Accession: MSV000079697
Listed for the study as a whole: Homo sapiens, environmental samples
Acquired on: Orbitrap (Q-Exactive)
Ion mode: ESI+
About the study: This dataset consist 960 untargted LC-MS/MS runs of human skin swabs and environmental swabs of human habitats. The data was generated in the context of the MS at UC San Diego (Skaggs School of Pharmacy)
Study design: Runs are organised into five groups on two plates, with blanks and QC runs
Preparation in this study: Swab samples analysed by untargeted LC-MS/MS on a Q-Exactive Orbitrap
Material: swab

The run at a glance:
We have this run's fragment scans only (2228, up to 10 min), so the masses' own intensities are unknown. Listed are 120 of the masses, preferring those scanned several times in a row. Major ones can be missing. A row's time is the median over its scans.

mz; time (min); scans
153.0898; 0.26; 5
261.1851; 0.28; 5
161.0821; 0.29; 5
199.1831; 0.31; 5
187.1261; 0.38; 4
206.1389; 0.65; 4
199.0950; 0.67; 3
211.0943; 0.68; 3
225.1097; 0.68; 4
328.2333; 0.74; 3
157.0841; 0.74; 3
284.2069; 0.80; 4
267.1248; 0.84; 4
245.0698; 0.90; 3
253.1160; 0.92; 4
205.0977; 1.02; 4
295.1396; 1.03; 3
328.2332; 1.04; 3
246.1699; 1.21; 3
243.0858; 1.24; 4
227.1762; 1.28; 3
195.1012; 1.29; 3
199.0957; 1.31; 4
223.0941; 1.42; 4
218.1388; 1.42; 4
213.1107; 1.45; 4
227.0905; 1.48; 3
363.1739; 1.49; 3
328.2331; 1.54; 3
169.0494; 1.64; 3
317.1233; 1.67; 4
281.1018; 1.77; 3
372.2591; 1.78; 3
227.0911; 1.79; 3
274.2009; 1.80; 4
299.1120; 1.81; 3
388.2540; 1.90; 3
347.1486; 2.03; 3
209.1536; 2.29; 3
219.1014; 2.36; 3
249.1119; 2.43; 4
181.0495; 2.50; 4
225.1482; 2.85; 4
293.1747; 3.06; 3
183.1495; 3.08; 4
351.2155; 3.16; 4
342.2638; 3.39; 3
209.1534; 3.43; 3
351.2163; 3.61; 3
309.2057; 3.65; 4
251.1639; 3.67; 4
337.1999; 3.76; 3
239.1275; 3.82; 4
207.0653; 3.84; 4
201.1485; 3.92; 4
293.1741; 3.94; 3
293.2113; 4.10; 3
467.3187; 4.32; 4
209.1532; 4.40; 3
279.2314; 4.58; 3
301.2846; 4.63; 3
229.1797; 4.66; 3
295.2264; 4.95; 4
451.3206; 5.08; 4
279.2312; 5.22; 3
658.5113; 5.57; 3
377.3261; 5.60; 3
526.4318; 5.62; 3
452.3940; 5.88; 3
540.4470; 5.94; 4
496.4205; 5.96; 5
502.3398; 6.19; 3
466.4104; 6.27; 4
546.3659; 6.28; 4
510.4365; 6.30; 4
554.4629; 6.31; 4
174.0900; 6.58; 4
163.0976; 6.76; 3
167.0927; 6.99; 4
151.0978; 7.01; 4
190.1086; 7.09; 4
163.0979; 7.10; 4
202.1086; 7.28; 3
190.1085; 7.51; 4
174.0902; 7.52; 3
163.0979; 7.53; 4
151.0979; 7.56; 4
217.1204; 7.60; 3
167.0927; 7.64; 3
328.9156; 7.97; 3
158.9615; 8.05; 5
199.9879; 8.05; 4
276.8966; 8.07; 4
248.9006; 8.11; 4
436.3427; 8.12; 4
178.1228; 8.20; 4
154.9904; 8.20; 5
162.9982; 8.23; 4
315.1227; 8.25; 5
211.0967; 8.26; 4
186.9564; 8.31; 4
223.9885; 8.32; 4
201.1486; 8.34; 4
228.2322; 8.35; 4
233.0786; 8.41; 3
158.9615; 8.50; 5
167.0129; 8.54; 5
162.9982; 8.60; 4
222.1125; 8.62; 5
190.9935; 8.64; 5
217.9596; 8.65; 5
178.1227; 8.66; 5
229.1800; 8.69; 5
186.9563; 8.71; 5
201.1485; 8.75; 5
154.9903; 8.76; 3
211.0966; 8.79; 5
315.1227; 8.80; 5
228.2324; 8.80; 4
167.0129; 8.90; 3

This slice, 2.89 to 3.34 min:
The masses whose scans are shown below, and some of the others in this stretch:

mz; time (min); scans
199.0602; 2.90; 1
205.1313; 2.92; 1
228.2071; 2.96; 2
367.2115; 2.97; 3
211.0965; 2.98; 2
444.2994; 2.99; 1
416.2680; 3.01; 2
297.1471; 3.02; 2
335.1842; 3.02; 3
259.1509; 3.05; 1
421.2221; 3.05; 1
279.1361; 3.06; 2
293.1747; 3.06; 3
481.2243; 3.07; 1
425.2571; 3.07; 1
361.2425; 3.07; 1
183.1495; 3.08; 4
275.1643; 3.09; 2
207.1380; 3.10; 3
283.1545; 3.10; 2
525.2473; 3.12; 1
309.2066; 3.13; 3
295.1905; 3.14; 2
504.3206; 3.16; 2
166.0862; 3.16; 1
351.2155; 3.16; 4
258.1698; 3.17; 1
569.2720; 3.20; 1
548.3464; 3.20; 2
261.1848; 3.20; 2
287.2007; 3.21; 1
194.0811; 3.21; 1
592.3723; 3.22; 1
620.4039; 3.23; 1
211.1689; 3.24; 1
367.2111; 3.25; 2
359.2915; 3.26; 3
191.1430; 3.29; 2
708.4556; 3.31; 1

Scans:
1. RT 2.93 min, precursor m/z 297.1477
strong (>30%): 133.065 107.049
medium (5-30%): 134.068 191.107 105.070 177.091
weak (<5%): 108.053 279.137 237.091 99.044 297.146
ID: Ion formula C19H21O3+; adduct and structure open.
Peak formulas, by exact mass:
105.070 C8H9+
107.049 C7H7O+
133.065 C9H9O+
177.091 C11H13O2+
191.107 C12H15O2+
297.146 C19H21O3+ (precursor)

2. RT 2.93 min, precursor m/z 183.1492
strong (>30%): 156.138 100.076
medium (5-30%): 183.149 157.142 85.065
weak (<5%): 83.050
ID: Ion formula C10H19N2O+; adduct and structure open.
Peak formulas, by exact mass:
85.065 C5H9O+ (loss of C5H10N2)
100.076 C5H10NO+ (loss of C5H9N)
156.138 C9H18NO+ (loss of HCN)
183.149 C10H19N2O+ (precursor)

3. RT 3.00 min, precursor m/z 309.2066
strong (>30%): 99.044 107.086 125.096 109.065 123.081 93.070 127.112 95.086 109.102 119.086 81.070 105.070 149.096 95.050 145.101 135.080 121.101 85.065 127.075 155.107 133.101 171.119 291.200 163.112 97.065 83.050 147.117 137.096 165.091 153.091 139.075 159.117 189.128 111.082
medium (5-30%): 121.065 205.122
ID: Ion formula C18H29O4+; adduct and structure open.
Peak formulas, by exact mass:
81.070 C6H9+
83.050 C5H7O+
85.065 C5H9O+
93.070 C7H9+
95.050 C6H7O+
95.086 C7H11+
97.065 C6H9O+
99.044 C5H7O2+
105.070 C8H9+
107.086 C8H11+
109.065 C7H9O+
109.102 C8H13+
119.086 C9H11+
121.065 C8H9O+
121.101 C9H13+
125.096 C8H13O+
127.075 C7H11O2+
127.112 C8H15O+
133.101 C10H13+
137.096 C9H13O+
139.075 C8H11O2+
145.101 C11H13+
147.117 C11H15+
149.096 C10H13O+
153.091 C9H13O2+
155.107 C9H15O2+
159.117 C12H15+
163.112 C11H15O+
165.091 C10H13O2+
189.128 C13H17O+
205.122 C13H17O2+

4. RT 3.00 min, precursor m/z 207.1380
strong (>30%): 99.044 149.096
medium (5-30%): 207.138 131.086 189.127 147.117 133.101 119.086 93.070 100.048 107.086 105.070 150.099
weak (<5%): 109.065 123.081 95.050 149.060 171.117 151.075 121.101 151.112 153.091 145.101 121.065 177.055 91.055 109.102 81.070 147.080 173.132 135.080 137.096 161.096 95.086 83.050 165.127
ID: Ion formula C13H19O2+; adduct and structure open.
Peak formulas, by exact mass:
93.070 C7H9+
95.050 C6H7O+
99.044 C5H7O2+
105.070 C8H9+
107.086 C8H11+
109.065 C7H9O+ (loss of C6H10O)
119.086 C9H11+ (loss of C4H8O2)
131.086 C10H11+ (loss of C3H8O2)
133.101 C10H13+ (loss of C3H6O2)
147.117 C11H15+ (loss of C2H4O2)
149.060 C9H9O2+ (loss of C4H10)
149.096 C10H13O+ (loss of C3H6O)
171.117 C13H15+ (loss of 2 H2O)
189.127 C13H17O+ (loss of H2O)
207.138 C13H19O2+ (precursor)

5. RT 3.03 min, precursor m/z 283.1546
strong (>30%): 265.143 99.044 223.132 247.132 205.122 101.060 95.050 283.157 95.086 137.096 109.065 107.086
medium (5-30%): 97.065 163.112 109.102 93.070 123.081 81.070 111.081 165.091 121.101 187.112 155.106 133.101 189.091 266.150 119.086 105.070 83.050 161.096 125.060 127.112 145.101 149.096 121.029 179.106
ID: C15H23O5+; most likely C15H22O5 as [M+H]+. No structure assigned.
Peak formulas, by exact mass:
81.070 C6H9+
83.050 C5H7O+
93.070 C7H9+
95.050 C6H7O+
95.086 C7H11+
97.065 C6H9O+
99.044 C5H7O2+
101.060 C5H9O2+
105.070 C8H9+
107.086 C8H11+
109.065 C7H9O+
109.102 C8H13+
111.081 C7H11O+
119.086 C9H11+
121.029 C7H5O2+
121.101 C9H13+
125.060 C7H9O2+
127.112 C8H15O+
133.101 C10H13+
137.096 C9H13O+
145.101 C11H13+
149.096 C10H13O+
155.106 C9H15O2+
161.096 C11H13O+
163.112 C11H15O+
165.091 C10H13O2+
179.106 C11H15O2+
187.112 C13H15O+
189.091 C12H13O2+
205.122 C13H17O2+ (loss of C2H6O3)
223.132 C13H19O3+ (loss of C2H4O2)
247.132 C15H19O3+ (loss of 2 H2O)
265.143 C15H21O4+ (loss of H2O)
283.157 C15H23O5+ (precursor)
Possible structures for C15H22O5 [M+H]+ (probability):
artemisinin, CC1CCC2C(C)C(=O)OC3OC4(C)CCC1C32OO4: 11%
CC(C=CC1(O)C2(C)COC1(C)CC(O)C2)=CC(=O)O: 8%
CC1CCC2C3(COC4OC5(C)CCC1C42OO5)CO3: 4%
Merulin C, (rel)-, CC1(C)C=CC(=O)C2(C)OOC3CC12CCC3(O)CO: 4%
none of these: 73%

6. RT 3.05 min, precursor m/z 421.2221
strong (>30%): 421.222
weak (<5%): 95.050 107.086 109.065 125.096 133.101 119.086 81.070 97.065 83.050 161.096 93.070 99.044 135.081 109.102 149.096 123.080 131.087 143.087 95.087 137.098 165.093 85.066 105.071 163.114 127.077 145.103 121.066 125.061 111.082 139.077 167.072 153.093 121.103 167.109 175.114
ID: Best formula C23H32O7 as [M+H]+; not identified further.
Peak formulas, by exact mass:
81.070 C6H9+
83.050 C5H7O+
93.070 C7H9+
95.050 C6H7O+
97.065 C6H9O+
99.044 C5H7O2+
107.086 C8H11+
109.065 C7H9O+
109.102 C8H13+
119.086 C9H11+
125.096 C8H13O+
133.101 C10H13+
149.096 C10H13O+
161.096 C11H13O+
421.222 C23H33O7+ (precursor)

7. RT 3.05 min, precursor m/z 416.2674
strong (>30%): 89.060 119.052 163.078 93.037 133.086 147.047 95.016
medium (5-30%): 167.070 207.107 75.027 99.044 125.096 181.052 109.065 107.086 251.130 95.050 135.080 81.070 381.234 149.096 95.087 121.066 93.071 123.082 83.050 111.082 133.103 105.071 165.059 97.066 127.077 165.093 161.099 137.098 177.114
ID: Small ions: 149.096 C10H13O+, 133.086 C6H13O3+, 125.096 C8H13O+, 109.065 C7H9O+, 107.086 C8H11+, 99.044 C5H7O2+, 89.060 C4H9O2+, 81.070 C6H9+. Possible markers: 133.086 (polyethylene glycol unit), 89.060 (polyethylene glycol unit). No formula scored well. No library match.

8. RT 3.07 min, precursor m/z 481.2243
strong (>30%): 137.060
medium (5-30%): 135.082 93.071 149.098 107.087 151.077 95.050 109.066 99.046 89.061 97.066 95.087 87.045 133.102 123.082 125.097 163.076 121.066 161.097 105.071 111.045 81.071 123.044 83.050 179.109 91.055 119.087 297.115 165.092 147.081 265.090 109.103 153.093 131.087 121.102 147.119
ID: Small ions: 165.092 C10H13O2+, 123.044 C7H7O2+, 91.055 C7H7+. No formula scored well. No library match.

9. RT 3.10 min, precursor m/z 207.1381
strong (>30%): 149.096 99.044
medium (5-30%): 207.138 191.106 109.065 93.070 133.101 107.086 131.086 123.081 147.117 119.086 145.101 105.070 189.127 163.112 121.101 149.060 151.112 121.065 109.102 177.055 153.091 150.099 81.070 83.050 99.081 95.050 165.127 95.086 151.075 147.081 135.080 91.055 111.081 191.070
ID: Ion formula C13H19O2+; adduct and structure open.
Peak formulas, by exact mass:
81.070 C6H9+
83.050 C5H7O+
91.055 C7H7+
93.070 C7H9+
95.050 C6H7O+
95.086 C7H11+
99.044 C5H7O2+
99.081 C6H11O+
105.070 C8H9+
107.086 C8H11+
109.065 C7H9O+ (loss of C6H10O)
109.102 C8H13+ (loss of C5H6O2)
111.081 C7H11O+ (loss of C6H8O)
119.086 C9H11+ (loss of C4H8O2)
121.065 C8H9O+ (loss of C5H10O)
121.101 C9H13+ (loss of C4H6O2)
131.086 C10H11+ (loss of C3H8O2)
133.101 C10H13+ (loss of C3H6O2)
145.101 C11H13+ (loss of C2H6O2)
147.081 C10H11O+ (loss of C3H8O)
147.117 C11H15+ (loss of C2H4O2)
149.060 C9H9O2+ (loss of C4H10)
149.096 C10H13O+ (loss of C3H6O)
151.075 C9H11O2+ (loss of C4H8)
151.112 C10H15O+ (loss of C3H4O)
153.091 C9H13O2+ (loss of C4H6)
163.112 C11H15O+ (loss of C2H4O)
165.127 C11H17O+ (loss of C2H2O)
189.127 C13H17O+ (loss of H2O)
191.106 C12H15O2+ (loss of CH4)
207.138 C13H19O2+ (precursor)

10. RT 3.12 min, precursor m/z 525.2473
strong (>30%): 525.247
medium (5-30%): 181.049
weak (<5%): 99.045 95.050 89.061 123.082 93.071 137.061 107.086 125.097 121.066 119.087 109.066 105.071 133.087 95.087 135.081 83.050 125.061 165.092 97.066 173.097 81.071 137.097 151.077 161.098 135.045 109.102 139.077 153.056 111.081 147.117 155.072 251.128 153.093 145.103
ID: Small ions: 165.092 C10H13O2+, 147.117 C11H15+, 133.087 C6H13O3+, 125.061 C7H9O2+, 107.086 C8H11+. Possible markers: 133.087 (polyethylene glycol unit). No formula scored well. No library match.

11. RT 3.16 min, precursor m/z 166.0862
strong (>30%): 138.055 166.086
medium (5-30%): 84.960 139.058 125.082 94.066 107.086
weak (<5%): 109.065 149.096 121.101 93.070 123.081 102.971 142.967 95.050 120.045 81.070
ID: Tentatively benzocaine, CCOC(=O)c1ccc(N)cc1 (C9H11NO2, [M+H]+).
Peak formulas, by exact mass:
94.066 C6H8N+ (loss of C3H4O2)
107.086 C8H11+ (loss of CHNO2)
109.065 C7H9O+ (loss of C2H3NO)
138.055 C7H8NO2+ (loss of C2H4)
166.086 C9H12NO2+ (precursor)
Possible structures for C9H11NO2 [M+H]+ (probability):
benzocaine, CCOC(=O)c1ccc(N)cc1: 61%
Ethyl 3-aminobenzoate, CCOC(=O)c1cccc(N)c1: 10%
none of these: 29%

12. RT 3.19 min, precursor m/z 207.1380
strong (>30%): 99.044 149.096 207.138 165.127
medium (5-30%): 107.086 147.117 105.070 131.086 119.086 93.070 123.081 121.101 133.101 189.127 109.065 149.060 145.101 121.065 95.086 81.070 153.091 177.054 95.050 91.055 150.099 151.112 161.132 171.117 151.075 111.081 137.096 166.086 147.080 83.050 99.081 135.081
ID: Ion formula C13H19O2+; adduct and structure open.
Peak formulas, by exact mass:
81.070 C6H9+
83.050 C5H7O+
91.055 C7H7+
93.070 C7H9+
95.050 C6H7O+
95.086 C7H11+
99.044 C5H7O2+
99.081 C6H11O+
105.070 C8H9+
107.086 C8H11+
109.065 C7H9O+ (loss of C6H10O)
111.081 C7H11O+ (loss of C6H8O)
119.086 C9H11+ (loss of C4H8O2)
121.065 C8H9O+ (loss of C5H10O)
121.101 C9H13+ (loss of C4H6O2)
131.086 C10H11+ (loss of C3H8O2)
133.101 C10H13+ (loss of C3H6O2)
137.096 C9H13O+ (loss of C4H6O)
145.101 C11H13+ (loss of C2H6O2)
147.080 C10H11O+ (loss of C3H8O)
147.117 C11H15+ (loss of C2H4O2)
149.060 C9H9O2+ (loss of C4H10)
149.096 C10H13O+ (loss of C3H6O)
151.075 C9H11O2+ (loss of C4H8)
151.112 C10H15O+ (loss of C3H4O)
153.091 C9H13O2+ (loss of C4H6)
161.132 C12H17+ (loss of CH2O2)
165.127 C11H17O+ (loss of C2H2O)
171.117 C13H15+ (loss of 2 H2O)
189.127 C13H17O+ (loss of H2O)
207.138 C13H19O2+ (precursor)

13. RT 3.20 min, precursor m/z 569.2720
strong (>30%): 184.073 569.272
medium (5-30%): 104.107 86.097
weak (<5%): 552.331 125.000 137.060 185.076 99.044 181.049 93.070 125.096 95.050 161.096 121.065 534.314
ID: Small ions: 104.107 C5H14NO+, 86.097 C5H12N+. Possible markers: 104.107 (choline). No formula scored well. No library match.

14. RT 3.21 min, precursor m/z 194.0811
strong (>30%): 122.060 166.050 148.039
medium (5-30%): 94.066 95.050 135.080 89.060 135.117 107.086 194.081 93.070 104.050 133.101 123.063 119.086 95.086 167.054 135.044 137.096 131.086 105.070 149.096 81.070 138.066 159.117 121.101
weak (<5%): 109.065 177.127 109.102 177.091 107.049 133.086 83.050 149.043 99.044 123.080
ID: C10H12NO3+; most likely C10H11NO3 as [M+H]+. No structure assigned.
Peak formulas, by exact mass:
81.070 C6H9+
89.060 C4H9O2+
93.070 C7H9+
94.066 C6H8N+
95.050 C6H7O+ (loss of C4H5NO2)
95.086 C7H11+ (loss of C3HNO3)
104.050 C7H6N+ (loss of C3H6O3)
105.070 C8H9+ (loss of C2H3NO3)
107.086 C8H11+ (loss of C2HNO3)
109.065 C7H9O+ (loss of C3H3NO2)
119.086 C9H11+ (loss of CHNO3)
122.060 C7H8NO+ (loss of C3H4O2)
135.044 C8H7O2+ (loss of C2H5NO)
148.039 C8H6NO2+ (loss of C2H6O)
166.050 C8H8NO3+ (loss of C2H4)
194.081 C10H12NO3+ (precursor)

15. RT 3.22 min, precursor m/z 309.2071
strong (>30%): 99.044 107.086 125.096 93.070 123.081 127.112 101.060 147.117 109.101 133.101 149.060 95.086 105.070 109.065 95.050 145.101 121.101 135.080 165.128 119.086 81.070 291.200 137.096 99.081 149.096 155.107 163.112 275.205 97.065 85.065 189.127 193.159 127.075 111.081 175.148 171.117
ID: Ion formula C18H29O4+; adduct and structure open.
Peak formulas, by exact mass:
81.070 C6H9+
85.065 C5H9O+
93.070 C7H9+
95.050 C6H7O+
95.086 C7H11+
97.065 C6H9O+
99.044 C5H7O2+
99.081 C6H11O+
101.060 C5H9O2+
105.070 C8H9+
107.086 C8H11+
109.065 C7H9O+
109.101 C8H13+
111.081 C7H11O+
119.086 C9H11+
121.101 C9H13+
125.096 C8H13O+
127.075 C7H11O2+
127.112 C8H15O+
133.101 C10H13+
137.096 C9H13O+
145.101 C11H13+
147.117 C11H15+
149.060 C9H9O2+
149.096 C10H13O+
155.107 C9H15O2+
163.112 C11H15O+
165.128 C11H17O+
175.148 C13H19+
189.127 C13H17O+
193.159 C13H21O+

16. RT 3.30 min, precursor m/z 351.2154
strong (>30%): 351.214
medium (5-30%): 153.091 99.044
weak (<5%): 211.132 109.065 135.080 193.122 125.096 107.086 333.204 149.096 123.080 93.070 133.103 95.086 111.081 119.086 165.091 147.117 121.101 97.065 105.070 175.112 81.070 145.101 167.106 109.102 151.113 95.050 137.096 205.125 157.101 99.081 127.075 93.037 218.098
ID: Tentative formulas, best first: C20H31O5+ 0.77. Assuming C20H31O5+: fragment formulas: 211.132 C12H19O3+, 193.122 C12H17O2+, 175.112 C12H15O+, 167.106 C10H15O2+, 165.091 C10H13O2+, 157.101 C12H13+, 153.091 C9H13O2+, 149.096 C10H13O+, 147.117 C11H15+, 145.101 C11H13+, 137.096 C9H13O+, 127.075 C7H11O2+, 125.096 C8H13O+, 121.101 C9H13+, 119.086 C9H11+, 111.081 C7H11O+, 109.102 C8H13+, 109.065 C7H9O+, 107.086 C8H11+, 105.070 C8H9+, 99.081 C6H11O+, 99.044 C5H7O2+, 97.065 C6H9O+, 95.086 C7H11+, 95.050 C6H7O+, 93.070 C7H9+, 81.070 C6H9+. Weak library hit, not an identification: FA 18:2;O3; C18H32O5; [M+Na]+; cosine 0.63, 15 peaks.

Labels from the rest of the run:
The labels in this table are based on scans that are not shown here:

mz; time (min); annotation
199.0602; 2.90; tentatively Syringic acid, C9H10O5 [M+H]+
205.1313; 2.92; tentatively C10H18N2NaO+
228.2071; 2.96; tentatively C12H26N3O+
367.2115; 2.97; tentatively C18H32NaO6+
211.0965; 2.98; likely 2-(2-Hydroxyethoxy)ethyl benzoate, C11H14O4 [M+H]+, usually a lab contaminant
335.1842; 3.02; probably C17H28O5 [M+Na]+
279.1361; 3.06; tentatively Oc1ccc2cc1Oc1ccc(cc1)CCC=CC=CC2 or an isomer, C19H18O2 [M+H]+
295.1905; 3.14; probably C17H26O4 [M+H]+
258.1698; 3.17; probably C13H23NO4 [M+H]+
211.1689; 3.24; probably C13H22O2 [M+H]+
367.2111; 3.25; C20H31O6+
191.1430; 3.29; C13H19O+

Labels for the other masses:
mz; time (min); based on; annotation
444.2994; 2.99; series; likely an ethoxylated polymer, in a series with steps of C2H4O
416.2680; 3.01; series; likely an ethoxylated polymer, in a series with steps of C2H4O
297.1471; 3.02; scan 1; C19H21O3+
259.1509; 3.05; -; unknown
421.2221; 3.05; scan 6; probably C23H32O7 [M+H]+
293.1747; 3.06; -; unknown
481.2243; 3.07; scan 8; unknown
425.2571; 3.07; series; likely an ethoxylated polymer, in a series with steps of C2H4O
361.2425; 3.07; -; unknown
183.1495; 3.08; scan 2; C10H19N2O+
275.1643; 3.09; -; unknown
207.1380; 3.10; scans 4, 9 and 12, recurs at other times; C13H19O2+ (perhaps background, or a peak's tail)
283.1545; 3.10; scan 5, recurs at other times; probably C15H22O5 [M+H]+ (perhaps background, or a peak's tail)
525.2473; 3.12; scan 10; unknown
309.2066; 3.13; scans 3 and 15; C18H29O4+
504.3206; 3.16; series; likely an ethoxylated polymer, in a series with steps of C2H4O
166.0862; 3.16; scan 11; tentatively benzocaine, C9H11NO2 [M+H]+
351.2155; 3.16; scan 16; unknown
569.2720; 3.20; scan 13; unknown
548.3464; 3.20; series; likely an ethoxylated polymer, in a series with steps of C2H4O
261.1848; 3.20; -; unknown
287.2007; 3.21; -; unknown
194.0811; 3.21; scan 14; probably C10H11NO3 [M+H]+
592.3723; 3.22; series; likely an ethoxylated polymer, in a series with steps of C2H4O
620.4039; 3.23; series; likely an ethoxylated polymer, in a series with steps of C2H4O
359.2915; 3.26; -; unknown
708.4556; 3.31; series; likely an ethoxylated polymer, in a series with steps of C2H4O